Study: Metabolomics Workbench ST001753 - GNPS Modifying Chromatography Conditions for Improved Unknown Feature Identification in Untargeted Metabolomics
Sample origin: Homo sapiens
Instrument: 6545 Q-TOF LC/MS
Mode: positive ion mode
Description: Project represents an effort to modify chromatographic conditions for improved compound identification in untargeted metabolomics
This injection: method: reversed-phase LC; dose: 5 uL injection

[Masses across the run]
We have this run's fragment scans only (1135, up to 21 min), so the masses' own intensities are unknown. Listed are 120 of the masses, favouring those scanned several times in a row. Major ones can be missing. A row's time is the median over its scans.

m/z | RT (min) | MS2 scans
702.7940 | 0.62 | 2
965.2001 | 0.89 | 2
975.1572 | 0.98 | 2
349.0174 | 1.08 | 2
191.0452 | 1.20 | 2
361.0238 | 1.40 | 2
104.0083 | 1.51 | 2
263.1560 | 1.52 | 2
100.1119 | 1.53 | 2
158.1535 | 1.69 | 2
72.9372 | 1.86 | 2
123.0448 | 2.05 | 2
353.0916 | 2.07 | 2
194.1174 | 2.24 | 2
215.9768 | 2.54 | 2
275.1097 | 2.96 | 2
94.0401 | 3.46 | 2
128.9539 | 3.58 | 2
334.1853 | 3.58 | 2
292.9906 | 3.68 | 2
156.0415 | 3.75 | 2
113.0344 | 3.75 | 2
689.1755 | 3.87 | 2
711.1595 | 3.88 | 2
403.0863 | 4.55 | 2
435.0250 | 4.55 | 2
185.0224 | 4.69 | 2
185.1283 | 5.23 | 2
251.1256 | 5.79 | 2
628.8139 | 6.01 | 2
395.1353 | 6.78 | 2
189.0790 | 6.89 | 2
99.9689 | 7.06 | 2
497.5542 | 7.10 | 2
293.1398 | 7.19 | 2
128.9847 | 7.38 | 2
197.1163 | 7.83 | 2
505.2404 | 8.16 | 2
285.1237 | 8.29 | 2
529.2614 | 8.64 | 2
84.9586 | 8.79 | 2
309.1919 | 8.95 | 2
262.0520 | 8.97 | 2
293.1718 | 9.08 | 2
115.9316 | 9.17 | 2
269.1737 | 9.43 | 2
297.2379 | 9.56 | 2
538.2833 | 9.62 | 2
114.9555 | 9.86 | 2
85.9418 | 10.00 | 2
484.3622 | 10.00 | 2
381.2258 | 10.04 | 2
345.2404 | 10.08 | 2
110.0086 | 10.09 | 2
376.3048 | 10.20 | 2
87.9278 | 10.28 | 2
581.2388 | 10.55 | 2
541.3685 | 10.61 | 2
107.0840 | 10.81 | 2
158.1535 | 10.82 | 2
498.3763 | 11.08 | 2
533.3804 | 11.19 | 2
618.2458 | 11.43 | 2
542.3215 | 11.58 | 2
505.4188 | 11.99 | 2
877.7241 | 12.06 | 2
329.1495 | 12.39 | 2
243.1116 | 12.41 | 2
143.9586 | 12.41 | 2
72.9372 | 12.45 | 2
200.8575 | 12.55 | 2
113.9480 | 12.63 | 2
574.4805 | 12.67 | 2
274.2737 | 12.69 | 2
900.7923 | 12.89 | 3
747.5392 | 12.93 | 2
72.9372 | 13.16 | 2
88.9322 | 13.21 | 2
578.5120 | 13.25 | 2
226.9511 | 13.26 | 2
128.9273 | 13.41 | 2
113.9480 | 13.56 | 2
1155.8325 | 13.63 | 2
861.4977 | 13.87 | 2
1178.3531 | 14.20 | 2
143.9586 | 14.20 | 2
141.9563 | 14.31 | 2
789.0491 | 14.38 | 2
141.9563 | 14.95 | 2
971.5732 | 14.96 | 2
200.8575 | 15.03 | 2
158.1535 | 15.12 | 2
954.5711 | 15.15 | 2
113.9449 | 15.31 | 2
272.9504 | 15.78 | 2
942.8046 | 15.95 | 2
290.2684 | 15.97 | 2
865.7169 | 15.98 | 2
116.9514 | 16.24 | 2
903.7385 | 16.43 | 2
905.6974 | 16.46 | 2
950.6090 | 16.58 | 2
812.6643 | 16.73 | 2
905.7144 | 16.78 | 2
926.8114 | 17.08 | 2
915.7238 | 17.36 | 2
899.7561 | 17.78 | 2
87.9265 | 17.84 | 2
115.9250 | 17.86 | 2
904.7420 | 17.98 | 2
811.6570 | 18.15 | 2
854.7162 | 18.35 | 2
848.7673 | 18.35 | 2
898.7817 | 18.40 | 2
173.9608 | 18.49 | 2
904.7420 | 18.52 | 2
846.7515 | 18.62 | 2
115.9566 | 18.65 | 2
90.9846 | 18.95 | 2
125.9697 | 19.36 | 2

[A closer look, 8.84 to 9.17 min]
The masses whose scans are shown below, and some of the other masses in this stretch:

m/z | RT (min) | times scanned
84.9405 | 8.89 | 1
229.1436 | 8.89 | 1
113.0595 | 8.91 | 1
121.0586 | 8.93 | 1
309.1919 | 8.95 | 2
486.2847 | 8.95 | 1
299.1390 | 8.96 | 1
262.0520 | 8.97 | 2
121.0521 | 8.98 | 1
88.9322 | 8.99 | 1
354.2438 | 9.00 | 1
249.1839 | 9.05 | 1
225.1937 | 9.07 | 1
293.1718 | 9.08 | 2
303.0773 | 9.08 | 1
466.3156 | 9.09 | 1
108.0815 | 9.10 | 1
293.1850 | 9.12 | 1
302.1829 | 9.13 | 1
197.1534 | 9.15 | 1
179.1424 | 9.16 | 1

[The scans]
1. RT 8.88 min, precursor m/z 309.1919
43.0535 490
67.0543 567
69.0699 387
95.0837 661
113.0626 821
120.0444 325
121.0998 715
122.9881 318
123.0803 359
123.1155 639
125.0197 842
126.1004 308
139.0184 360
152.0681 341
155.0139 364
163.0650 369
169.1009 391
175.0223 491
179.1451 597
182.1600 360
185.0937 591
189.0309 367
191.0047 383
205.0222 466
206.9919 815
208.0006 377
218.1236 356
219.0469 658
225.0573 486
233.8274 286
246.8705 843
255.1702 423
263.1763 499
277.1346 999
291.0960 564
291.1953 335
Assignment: By mass alone: 169.1009 C13H13+, 69.0699 C5H9+, 67.0543 C5H7+, 43.0535 C3H7+. No formula scored well. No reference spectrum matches.

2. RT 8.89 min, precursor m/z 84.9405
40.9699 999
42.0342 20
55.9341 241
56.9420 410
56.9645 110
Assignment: Reads as inorganic or metal-containing ion.

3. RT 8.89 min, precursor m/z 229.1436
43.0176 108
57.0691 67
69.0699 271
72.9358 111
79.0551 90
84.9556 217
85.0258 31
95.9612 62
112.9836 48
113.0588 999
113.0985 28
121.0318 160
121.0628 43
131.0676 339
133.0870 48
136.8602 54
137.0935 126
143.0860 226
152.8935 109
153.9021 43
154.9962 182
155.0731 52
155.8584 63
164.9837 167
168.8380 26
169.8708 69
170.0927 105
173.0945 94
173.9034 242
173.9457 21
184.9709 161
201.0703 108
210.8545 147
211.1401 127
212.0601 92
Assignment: Ion formula probably C12H21O4+. Much of the strong signal is not assigned to this ion.

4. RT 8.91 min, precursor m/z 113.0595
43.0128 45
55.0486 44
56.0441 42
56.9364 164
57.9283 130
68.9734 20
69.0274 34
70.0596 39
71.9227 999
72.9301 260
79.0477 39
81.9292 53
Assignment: Ion formula probably C6H9O2+. Much of the strong signal is not assigned to this ion.

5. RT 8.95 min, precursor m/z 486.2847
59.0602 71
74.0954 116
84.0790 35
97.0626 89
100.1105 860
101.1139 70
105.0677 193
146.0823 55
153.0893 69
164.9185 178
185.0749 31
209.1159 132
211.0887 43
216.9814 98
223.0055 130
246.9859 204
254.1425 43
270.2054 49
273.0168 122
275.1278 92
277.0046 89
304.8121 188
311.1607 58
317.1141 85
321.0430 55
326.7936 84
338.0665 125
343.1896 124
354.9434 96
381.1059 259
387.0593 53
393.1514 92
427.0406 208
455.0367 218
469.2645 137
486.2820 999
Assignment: By mass alone: 74.0954 C4H12N+, 59.0602 C2H7N2+. No formula scored well. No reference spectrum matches.

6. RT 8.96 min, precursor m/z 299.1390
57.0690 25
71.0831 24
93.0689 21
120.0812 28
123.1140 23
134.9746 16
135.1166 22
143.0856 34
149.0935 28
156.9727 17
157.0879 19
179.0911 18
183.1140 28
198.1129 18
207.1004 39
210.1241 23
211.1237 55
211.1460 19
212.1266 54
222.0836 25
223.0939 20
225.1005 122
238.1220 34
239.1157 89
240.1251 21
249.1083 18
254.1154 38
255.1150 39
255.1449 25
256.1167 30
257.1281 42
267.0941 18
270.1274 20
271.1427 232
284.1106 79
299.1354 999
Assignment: Losses from the precursor: CO to 271.1427, C2H2O to 257.1281. By mass alone: 143.0856 C11H11+, 135.1166 C10H15+, 120.0812 C8H10N+, 57.0690 C4H9+. No formula scored well. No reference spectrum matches.

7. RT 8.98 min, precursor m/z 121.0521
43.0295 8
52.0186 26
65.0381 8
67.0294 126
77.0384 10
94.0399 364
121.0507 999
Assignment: [M+H]+ of C5H4N4; a weak lead is Purine, c1ncc2nc[nH]c2n1 or something close to it.
Ranked candidates for C5H4N4 [M+H]+:
  Purine, c1ncc2nc[nH]c2n1 0.43
  none of these 0.57
Fragment ions:
  121.0507 C5H5N4+ precursor
  94.0399 C4H4N3+
  67.0294 C3H3N2+
  52.0186 C3H2N+

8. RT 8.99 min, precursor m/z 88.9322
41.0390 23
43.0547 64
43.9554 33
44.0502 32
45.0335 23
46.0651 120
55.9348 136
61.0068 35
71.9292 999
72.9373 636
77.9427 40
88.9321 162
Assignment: Reads as inorganic or metal-containing ion.

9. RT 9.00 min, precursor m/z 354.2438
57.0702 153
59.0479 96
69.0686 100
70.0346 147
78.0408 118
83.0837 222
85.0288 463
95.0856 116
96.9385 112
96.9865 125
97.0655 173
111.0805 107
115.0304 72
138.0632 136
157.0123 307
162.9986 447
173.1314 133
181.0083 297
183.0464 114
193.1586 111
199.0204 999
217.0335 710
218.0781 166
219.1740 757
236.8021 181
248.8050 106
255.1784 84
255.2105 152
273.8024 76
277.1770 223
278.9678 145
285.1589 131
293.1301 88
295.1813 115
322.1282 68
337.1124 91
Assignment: By mass alone: 97.0655 C6H9O+, 95.0856 C7H11+, 85.0288 C4H5O2+, 69.0686 C5H9+, 59.0479 C3H7O+, 57.0702 C4H9+. No formula scored well. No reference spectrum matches.

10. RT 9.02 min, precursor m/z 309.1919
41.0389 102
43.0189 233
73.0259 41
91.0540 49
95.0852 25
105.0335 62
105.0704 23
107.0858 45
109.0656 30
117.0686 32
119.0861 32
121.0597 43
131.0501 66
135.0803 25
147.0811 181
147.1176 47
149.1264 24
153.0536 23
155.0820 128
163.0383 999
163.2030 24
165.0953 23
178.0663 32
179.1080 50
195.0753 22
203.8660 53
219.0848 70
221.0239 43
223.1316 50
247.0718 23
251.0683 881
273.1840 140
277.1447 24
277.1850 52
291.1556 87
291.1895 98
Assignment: Ion formula probably C14H29O7+. This spectrum alone may not be enough to confirm it.

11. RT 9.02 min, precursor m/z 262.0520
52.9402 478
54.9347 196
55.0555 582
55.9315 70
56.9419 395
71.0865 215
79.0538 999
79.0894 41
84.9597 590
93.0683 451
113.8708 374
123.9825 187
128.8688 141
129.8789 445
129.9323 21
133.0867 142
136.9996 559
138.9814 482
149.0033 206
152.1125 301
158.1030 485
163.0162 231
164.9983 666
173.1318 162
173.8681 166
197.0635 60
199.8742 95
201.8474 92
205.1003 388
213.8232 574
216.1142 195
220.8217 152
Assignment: By mass alone: 79.0538 C6H7+, 71.0865 C5H11+. No formula scored well. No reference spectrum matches.

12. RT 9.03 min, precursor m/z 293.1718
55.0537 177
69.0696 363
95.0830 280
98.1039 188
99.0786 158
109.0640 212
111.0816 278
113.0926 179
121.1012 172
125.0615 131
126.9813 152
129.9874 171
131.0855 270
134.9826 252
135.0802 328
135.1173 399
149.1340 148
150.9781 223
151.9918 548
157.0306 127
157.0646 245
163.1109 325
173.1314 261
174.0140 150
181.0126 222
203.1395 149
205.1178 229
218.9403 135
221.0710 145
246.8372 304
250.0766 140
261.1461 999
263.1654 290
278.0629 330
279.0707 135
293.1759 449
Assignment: Ion formula probably C15H26NaO4+.

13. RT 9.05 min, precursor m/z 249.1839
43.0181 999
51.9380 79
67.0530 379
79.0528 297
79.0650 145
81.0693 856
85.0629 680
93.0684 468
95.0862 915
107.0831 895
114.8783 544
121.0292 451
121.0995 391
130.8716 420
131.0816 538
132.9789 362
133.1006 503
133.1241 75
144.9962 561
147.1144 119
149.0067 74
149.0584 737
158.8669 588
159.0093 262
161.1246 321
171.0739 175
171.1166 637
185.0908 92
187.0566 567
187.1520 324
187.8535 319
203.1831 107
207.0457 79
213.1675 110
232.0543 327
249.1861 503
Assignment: Ion formula probably C16H25O2+. Much of the strong signal is not assigned to this ion.

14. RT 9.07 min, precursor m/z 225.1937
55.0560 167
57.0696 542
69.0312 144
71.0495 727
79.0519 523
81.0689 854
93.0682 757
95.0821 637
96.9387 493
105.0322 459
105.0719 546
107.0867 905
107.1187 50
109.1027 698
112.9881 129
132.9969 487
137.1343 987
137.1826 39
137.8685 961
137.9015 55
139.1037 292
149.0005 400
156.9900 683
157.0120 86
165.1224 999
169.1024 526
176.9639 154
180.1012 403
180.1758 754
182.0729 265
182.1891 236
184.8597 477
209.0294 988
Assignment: By mass alone: 57.0696 C4H9+. No formula scored well. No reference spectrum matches.

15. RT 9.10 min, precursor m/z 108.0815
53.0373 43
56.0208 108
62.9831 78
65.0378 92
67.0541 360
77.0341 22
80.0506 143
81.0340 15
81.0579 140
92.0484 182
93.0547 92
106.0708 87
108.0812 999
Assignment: Composition C7H10N+; not identified further. Likely class: Pyridines and derivatives.
Fragment ions:
  108.0812 C7H10N+ precursor
  92.0484 C6H6N+
  80.0506 C5H6N+
  67.0541 C5H7+
  65.0378 C5H5+
  53.0373 C4H5+

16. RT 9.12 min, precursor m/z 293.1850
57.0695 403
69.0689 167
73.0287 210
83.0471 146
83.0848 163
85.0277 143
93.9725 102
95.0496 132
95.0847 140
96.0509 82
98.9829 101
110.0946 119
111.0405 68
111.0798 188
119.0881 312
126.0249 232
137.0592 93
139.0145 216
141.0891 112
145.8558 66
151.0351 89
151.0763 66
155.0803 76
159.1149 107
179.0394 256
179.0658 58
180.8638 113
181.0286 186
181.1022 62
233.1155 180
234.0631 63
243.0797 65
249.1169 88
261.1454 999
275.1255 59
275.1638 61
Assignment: By mass alone: 151.0763 C9H11O2+, 95.0496 C6H7O+, 83.0848 C6H11+, 73.0287 C3H5O2+, 69.0689 C5H9+, 57.0695 C4H9+. No formula scored well. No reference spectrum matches.

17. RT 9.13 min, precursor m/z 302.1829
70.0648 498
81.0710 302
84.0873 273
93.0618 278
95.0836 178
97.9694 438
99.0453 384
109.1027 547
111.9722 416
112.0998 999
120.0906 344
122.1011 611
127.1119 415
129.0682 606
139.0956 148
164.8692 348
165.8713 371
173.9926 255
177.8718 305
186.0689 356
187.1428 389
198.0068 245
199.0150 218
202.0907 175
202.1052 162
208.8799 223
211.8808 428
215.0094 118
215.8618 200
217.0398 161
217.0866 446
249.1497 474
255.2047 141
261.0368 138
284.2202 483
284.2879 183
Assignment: By mass alone: 70.0648 C4H8N+. No formula scored well. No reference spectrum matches.

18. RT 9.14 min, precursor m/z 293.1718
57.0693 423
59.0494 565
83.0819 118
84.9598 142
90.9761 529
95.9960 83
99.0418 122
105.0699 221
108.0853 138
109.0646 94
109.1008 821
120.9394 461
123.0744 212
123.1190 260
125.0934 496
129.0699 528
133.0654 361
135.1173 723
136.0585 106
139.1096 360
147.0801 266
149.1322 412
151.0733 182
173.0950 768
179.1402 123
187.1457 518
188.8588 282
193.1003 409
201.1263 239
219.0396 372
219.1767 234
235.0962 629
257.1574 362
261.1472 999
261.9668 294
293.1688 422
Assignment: By mass alone: 149.1322 C11H17+, 135.1173 C10H15+, 109.1008 C8H13+, 59.0494 C3H7O+, 57.0693 C4H9+. No formula scored well. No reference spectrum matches.

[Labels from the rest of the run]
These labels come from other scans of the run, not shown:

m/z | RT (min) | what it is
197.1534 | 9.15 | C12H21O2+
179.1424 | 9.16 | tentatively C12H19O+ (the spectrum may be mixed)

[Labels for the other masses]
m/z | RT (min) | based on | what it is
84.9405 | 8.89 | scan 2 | probably an inorganic or metal-containing ion
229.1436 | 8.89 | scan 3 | tentatively C12H21O4+ (the spectrum may be mixed)
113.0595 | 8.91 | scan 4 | tentatively C6H9O2+ (the spectrum may be mixed)
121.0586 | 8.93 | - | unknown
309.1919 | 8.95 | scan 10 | tentatively C14H29O7+
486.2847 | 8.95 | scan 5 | unknown
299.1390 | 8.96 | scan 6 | unknown
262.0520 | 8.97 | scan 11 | unknown
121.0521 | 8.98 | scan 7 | tentatively Purine or an isomer, C5H4N4 [M+H]+
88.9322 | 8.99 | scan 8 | probably an inorganic or metal-containing ion
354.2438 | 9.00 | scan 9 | unknown
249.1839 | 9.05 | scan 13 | tentatively C16H25O2+ (the spectrum may be mixed)
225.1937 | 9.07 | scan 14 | unknown
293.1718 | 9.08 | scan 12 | tentatively C15H26NaO4+
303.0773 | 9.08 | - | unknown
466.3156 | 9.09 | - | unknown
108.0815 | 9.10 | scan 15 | C7H10N+
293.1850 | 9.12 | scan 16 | unknown
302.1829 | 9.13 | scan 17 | unknown